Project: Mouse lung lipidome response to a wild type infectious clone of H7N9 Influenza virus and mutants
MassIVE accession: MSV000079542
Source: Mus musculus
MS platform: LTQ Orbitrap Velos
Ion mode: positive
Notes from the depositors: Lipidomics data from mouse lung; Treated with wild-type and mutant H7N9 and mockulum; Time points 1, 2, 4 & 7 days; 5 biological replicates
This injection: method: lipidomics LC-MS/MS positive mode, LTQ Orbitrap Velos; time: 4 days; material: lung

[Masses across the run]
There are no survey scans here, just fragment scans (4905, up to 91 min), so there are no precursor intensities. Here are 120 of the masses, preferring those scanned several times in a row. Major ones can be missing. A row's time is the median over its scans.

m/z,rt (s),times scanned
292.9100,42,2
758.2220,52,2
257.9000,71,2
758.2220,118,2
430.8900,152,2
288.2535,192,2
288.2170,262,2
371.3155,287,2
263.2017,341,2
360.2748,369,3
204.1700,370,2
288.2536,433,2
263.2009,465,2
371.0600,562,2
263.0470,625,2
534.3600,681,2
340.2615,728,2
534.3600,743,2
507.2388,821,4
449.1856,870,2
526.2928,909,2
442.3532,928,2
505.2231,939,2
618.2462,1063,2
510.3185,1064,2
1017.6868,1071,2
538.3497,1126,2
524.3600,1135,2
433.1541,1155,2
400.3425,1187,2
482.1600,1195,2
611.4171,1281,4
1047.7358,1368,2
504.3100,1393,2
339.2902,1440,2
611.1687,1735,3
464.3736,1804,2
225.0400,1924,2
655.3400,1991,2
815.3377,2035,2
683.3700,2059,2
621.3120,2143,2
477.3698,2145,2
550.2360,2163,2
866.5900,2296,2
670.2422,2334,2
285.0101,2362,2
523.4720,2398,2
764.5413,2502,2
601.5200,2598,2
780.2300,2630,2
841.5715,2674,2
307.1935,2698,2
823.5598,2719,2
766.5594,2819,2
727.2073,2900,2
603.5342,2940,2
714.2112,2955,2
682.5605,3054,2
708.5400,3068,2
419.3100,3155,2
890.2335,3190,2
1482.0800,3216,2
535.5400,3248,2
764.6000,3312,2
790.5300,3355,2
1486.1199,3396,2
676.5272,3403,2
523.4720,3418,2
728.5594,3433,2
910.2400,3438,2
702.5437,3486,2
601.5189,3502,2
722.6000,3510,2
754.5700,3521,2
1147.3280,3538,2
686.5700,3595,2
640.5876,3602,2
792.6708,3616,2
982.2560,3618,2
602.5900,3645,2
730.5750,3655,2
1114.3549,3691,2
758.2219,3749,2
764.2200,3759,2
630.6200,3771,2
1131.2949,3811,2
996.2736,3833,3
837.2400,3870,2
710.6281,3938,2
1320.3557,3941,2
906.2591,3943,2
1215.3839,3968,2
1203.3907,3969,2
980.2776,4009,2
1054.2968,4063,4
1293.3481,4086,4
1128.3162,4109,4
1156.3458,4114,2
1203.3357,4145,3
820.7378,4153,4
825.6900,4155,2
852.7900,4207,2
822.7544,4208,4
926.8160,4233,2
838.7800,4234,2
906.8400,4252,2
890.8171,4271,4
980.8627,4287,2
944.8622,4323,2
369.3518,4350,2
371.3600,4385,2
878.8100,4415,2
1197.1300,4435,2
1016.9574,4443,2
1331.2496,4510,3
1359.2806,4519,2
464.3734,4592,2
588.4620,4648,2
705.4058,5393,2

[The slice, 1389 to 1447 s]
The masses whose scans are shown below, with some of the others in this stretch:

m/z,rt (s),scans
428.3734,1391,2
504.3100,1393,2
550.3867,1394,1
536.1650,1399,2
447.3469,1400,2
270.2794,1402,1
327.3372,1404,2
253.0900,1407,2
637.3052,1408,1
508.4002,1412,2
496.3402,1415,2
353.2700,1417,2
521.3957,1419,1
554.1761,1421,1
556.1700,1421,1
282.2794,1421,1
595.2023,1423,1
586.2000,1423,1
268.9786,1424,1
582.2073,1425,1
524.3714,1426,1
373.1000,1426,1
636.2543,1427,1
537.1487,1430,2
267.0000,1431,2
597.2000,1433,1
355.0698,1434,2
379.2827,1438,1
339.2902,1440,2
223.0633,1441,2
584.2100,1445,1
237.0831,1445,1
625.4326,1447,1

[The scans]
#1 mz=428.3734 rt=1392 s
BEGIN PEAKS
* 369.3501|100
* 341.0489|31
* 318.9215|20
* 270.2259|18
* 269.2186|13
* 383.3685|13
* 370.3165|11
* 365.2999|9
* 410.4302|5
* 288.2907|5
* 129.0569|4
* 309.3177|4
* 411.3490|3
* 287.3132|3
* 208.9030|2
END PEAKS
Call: Ion formula probably C25H50NO4+. Much of the strong signal is not assigned to this ion.

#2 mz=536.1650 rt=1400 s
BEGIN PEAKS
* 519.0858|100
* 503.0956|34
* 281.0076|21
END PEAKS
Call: Reads as siloxane background ion. This scan alone may not settle the call.

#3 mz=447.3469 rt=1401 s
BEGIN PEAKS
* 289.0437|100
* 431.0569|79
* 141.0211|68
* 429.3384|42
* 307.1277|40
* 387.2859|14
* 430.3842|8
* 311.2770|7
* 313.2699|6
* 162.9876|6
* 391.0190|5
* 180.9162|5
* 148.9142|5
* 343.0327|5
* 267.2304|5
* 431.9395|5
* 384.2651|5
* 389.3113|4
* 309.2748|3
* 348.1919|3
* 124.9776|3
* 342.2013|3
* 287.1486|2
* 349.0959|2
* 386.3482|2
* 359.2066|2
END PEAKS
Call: Ion formula probably C28H47O4+. Much of the strong signal is not assigned to this ion.

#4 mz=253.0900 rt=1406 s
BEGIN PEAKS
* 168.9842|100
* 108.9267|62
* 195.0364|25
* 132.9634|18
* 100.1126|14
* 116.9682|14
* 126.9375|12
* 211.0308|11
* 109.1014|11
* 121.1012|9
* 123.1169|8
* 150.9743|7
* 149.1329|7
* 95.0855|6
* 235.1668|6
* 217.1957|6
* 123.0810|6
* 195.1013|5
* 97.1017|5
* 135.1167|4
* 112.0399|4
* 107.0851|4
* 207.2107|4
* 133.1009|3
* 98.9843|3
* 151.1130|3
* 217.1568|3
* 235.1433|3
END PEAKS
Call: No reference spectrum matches. Formula: undetermined. Small ions: 149.1329 C11H17+, 123.1169 C9H15+, 123.0810 C8H11O+, 121.1012 C9H13+, 109.1014 C8H13+, 97.1017 C7H13+, 95.0855 C7H11+.

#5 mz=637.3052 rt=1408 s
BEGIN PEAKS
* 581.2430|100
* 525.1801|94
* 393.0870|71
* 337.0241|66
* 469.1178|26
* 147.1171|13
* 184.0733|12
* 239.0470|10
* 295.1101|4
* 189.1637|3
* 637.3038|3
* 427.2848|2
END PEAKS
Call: Ion formula probably C33H51O8P2+.
Structure candidates for C33H50O8P2 [M+H]+, most likely first: CC(C)(C)c1ccc(OP2(=O)OCC3(CO2)COP(=O)(Oc2ccc(C(C)(C)C)cc2C(C)(C)C)OC3)c(C(C)(C)C)c1 0.28; other 0.72
Fragment ions: 147.1171 = C11H15+; 239.0470 = C11H12O4P+; 295.1101 = C15H20O4P+; 337.0241 = C11H15O8P2+; 393.0870 = C15H23O8P2+; 469.1178 = C21H27O8P2+ (loss of C12H24); 525.1801 = C25H35O8P2+ (loss of C8H16); 581.2430 = C29H43O8P2+ (loss of C4H8); 637.3038 = C33H51O8P2+ (precursor)

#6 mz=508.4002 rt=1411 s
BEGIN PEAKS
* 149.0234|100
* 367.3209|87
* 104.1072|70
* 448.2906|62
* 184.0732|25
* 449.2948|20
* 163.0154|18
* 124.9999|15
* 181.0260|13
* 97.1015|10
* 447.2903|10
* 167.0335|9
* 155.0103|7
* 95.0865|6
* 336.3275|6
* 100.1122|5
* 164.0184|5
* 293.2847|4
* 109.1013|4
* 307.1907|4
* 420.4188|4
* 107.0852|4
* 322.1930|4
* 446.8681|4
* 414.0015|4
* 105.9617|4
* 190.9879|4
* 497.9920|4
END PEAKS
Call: Ion formula probably C30H54NO5+. This scan alone may not settle the call.
Fragment ions: 95.0865 = C7H11+; 97.1015 = C7H13+; 100.1122 = C6H14N+; 104.1072 = C5H14NO+; 109.1013 = C8H13+; 149.0234 = C8H5O3+; 167.0335 = C8H7O4+; 293.2847 = C20H37O+; 307.1907 = C18H27O4+; 336.3275 = C22H42NO+ (loss of C8H12O4); 367.3209 = C23H43O3+ (loss of C7H11NO2); 420.4188 = C28H54NO+ (loss of C2O4)

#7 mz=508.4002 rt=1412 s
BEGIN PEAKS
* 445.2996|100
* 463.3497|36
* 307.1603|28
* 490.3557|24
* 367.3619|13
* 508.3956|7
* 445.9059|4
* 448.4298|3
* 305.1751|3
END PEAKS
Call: Ion formula probably C30H54NO5+. This scan alone may not settle the call. Much of the strong signal is not assigned to this ion.

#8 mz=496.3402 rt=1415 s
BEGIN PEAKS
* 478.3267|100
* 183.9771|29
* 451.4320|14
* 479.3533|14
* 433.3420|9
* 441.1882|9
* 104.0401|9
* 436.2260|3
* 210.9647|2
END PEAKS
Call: Composition C24H51NO7P+; not identified further. This scan alone may not settle the call.

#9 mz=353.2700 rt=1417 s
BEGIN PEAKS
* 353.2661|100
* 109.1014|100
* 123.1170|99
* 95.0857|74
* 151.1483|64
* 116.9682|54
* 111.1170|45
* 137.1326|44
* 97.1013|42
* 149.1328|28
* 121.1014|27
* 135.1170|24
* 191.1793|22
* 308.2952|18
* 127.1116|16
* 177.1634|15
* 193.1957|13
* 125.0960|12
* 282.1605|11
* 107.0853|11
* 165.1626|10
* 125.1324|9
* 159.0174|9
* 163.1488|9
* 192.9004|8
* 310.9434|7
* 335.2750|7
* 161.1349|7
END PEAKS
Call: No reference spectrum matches. Ranked ion formulas (unconfirmed): C21H37O4+ 0.33. Small ions: 163.1488 C12H19+, 151.1483 C11H19+, 149.1328 C11H17+, 137.1326 C10H17+, 135.1170 C10H15+, 125.1324 C9H17+, 123.1170 C9H15+, 121.1014 C9H13+, 111.1170 C8H15+, 109.1014 C8H13+, 107.0853 C8H11+, 97.1013 C7H13+, 95.0857 C7H11+.

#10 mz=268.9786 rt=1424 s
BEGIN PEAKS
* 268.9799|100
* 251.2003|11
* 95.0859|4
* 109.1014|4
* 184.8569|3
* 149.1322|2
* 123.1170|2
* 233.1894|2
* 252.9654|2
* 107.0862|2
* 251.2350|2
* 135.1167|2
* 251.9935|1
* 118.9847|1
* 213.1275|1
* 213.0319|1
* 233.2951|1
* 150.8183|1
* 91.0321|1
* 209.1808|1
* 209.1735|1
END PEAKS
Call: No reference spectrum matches. Formula: undetermined.

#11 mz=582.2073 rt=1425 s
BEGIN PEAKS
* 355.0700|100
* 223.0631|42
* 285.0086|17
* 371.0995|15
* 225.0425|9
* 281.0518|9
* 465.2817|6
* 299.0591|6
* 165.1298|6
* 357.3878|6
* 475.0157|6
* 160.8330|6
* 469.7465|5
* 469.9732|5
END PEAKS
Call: Reads as siloxane background ion.

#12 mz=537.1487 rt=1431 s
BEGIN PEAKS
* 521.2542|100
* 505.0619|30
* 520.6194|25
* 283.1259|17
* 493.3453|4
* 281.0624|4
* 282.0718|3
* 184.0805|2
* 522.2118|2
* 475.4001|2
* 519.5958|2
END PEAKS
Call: Reads as siloxane background ion. This scan alone may not settle the call.

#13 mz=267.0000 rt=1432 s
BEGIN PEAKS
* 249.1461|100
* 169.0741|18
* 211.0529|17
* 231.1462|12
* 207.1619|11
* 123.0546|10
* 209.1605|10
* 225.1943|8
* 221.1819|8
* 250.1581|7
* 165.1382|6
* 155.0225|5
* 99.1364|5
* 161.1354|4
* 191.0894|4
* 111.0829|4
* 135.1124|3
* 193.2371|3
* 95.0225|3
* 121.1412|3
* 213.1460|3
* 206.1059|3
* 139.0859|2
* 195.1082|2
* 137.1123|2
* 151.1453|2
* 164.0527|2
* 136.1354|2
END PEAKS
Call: Reads as inorganic or metal-containing ion. This scan alone may not settle the call.

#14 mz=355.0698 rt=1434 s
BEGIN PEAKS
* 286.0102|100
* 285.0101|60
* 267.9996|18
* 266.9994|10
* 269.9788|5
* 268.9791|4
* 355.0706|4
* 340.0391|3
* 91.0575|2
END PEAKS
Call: Reads as siloxane background ion. This scan alone may not settle the call.

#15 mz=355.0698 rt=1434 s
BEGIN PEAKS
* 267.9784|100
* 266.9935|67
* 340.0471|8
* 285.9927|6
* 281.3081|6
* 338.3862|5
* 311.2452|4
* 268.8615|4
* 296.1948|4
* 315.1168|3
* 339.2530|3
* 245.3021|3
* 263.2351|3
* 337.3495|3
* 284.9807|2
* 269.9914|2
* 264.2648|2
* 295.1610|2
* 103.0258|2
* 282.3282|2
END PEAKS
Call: Reads as siloxane background ion. This scan alone may not settle the call.

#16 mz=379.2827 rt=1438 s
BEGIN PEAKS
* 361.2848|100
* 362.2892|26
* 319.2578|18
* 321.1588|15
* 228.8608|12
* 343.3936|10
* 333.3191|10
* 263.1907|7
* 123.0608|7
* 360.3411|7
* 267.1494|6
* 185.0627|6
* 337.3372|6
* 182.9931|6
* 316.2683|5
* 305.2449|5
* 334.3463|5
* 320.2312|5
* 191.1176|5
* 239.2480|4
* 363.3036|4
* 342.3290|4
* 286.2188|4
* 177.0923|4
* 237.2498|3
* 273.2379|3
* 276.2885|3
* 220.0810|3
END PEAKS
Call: Ion formula probably C21H40NaO4+. This ion alone may not settle the call.

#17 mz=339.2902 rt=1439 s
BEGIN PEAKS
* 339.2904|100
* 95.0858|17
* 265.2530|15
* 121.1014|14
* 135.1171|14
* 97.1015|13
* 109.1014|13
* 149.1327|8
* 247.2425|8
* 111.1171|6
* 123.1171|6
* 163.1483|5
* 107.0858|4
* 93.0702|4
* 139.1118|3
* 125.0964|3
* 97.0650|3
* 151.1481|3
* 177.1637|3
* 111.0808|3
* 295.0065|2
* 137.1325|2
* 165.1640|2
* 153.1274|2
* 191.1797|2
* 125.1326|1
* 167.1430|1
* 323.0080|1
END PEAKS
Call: C21H39O3+; most likely C21H40O4 as [M+H-H2O]+. No structure assigned.
Fragment ions: 93.0702 = C7H9+; 95.0858 = C7H11+; 97.0650 = C6H9O+; 97.1015 = C7H13+; 107.0858 = C8H11+; 109.1014 = C8H13+; 111.0808 = C7H11O+; 111.1171 = C8H15+; 121.1014 = C9H13+; 123.1171 = C9H15+; 125.0964 = C8H13O+; 125.1326 = C9H17+; 135.1171 = C10H15+; 137.1325 = C10H17+; 139.1118 = C9H15O+; 149.1327 = C11H17+ (loss of C10H22O3); 151.1481 = C11H19+ (loss of C10H20O3); 153.1274 = C10H17O+ (loss of C11H22O2); 163.1483 = C12H19+ (loss of C9H20O3); 165.1640 = C12H21+ (loss of C9H18O3); 167.1430 = C11H19O+ (loss of C10H20O2); 177.1637 = C13H21+ (loss of C8H18O3); 191.1797 = C14H23+ (loss of C7H16O3); 247.2425 = C18H31+ (loss of C3H8O3); 265.2530 = C18H33O+ (loss of C3H6O2); 339.2904 = C21H39O3+ (precursor)

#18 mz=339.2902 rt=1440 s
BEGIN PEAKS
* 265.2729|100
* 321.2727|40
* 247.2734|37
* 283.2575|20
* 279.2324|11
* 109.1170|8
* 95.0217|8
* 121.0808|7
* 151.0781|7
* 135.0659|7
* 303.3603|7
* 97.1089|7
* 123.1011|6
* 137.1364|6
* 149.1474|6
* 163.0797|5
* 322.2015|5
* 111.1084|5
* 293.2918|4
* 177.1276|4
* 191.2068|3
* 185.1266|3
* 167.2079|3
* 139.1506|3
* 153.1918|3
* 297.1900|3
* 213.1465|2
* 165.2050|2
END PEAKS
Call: Composition C21H39O3+; not identified further. This scan alone may not settle the call.

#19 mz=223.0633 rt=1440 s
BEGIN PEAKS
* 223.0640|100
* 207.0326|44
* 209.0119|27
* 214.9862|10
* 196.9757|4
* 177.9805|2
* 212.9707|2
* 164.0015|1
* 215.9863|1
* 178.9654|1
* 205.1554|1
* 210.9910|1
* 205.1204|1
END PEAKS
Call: Reads as siloxane background ion.

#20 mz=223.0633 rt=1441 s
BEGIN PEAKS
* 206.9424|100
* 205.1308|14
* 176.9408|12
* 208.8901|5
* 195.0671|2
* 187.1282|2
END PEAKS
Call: Reads as siloxane background ion. This scan alone may not settle the call.

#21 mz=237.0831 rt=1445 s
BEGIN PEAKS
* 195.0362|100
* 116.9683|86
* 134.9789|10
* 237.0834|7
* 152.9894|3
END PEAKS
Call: Reads as inorganic or metal-containing ion.

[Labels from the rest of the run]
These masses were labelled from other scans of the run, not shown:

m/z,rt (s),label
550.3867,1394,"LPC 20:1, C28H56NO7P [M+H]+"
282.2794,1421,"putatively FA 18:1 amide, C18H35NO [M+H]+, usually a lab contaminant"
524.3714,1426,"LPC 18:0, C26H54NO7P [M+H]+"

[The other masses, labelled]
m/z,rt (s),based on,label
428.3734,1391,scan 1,tentatively C25H50NO4+ (the spectrum may be mixed)
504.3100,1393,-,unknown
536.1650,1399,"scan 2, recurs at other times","probably a siloxane background ion (perhaps background, or a peak's tail)"
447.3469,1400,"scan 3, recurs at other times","tentatively C28H47O4+ (the spectrum may be mixed) (perhaps background, or a peak's tail)"
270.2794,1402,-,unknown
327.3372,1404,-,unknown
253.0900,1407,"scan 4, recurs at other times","unknown (perhaps background, or a peak's tail)"
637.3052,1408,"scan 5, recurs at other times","tentatively C33H51O8P2+ (perhaps background, or a peak's tail)"
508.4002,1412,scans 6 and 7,tentatively C30H54NO5+
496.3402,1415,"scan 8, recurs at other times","probably C24H51NO7P+ (perhaps background, or a peak's tail)"
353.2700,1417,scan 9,unknown
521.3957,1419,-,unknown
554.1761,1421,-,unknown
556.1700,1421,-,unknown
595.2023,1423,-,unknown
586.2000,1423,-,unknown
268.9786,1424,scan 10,unknown
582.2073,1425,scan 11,probably a siloxane background ion
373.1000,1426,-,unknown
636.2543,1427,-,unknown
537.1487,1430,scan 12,probably a siloxane background ion
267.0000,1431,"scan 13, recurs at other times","probably an inorganic or metal-containing ion (perhaps background, or a peak's tail)"
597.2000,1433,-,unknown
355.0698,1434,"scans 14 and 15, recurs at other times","probably a siloxane background ion (perhaps background, or a peak's tail)"
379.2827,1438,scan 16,tentatively C21H40NaO4+
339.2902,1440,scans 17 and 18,probably C21H40O4 [M+H-H2O]+
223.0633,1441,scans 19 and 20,probably a siloxane background ion
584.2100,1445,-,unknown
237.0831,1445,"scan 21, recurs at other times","probably an inorganic or metal-containing ion (perhaps background, or a peak's tail)"
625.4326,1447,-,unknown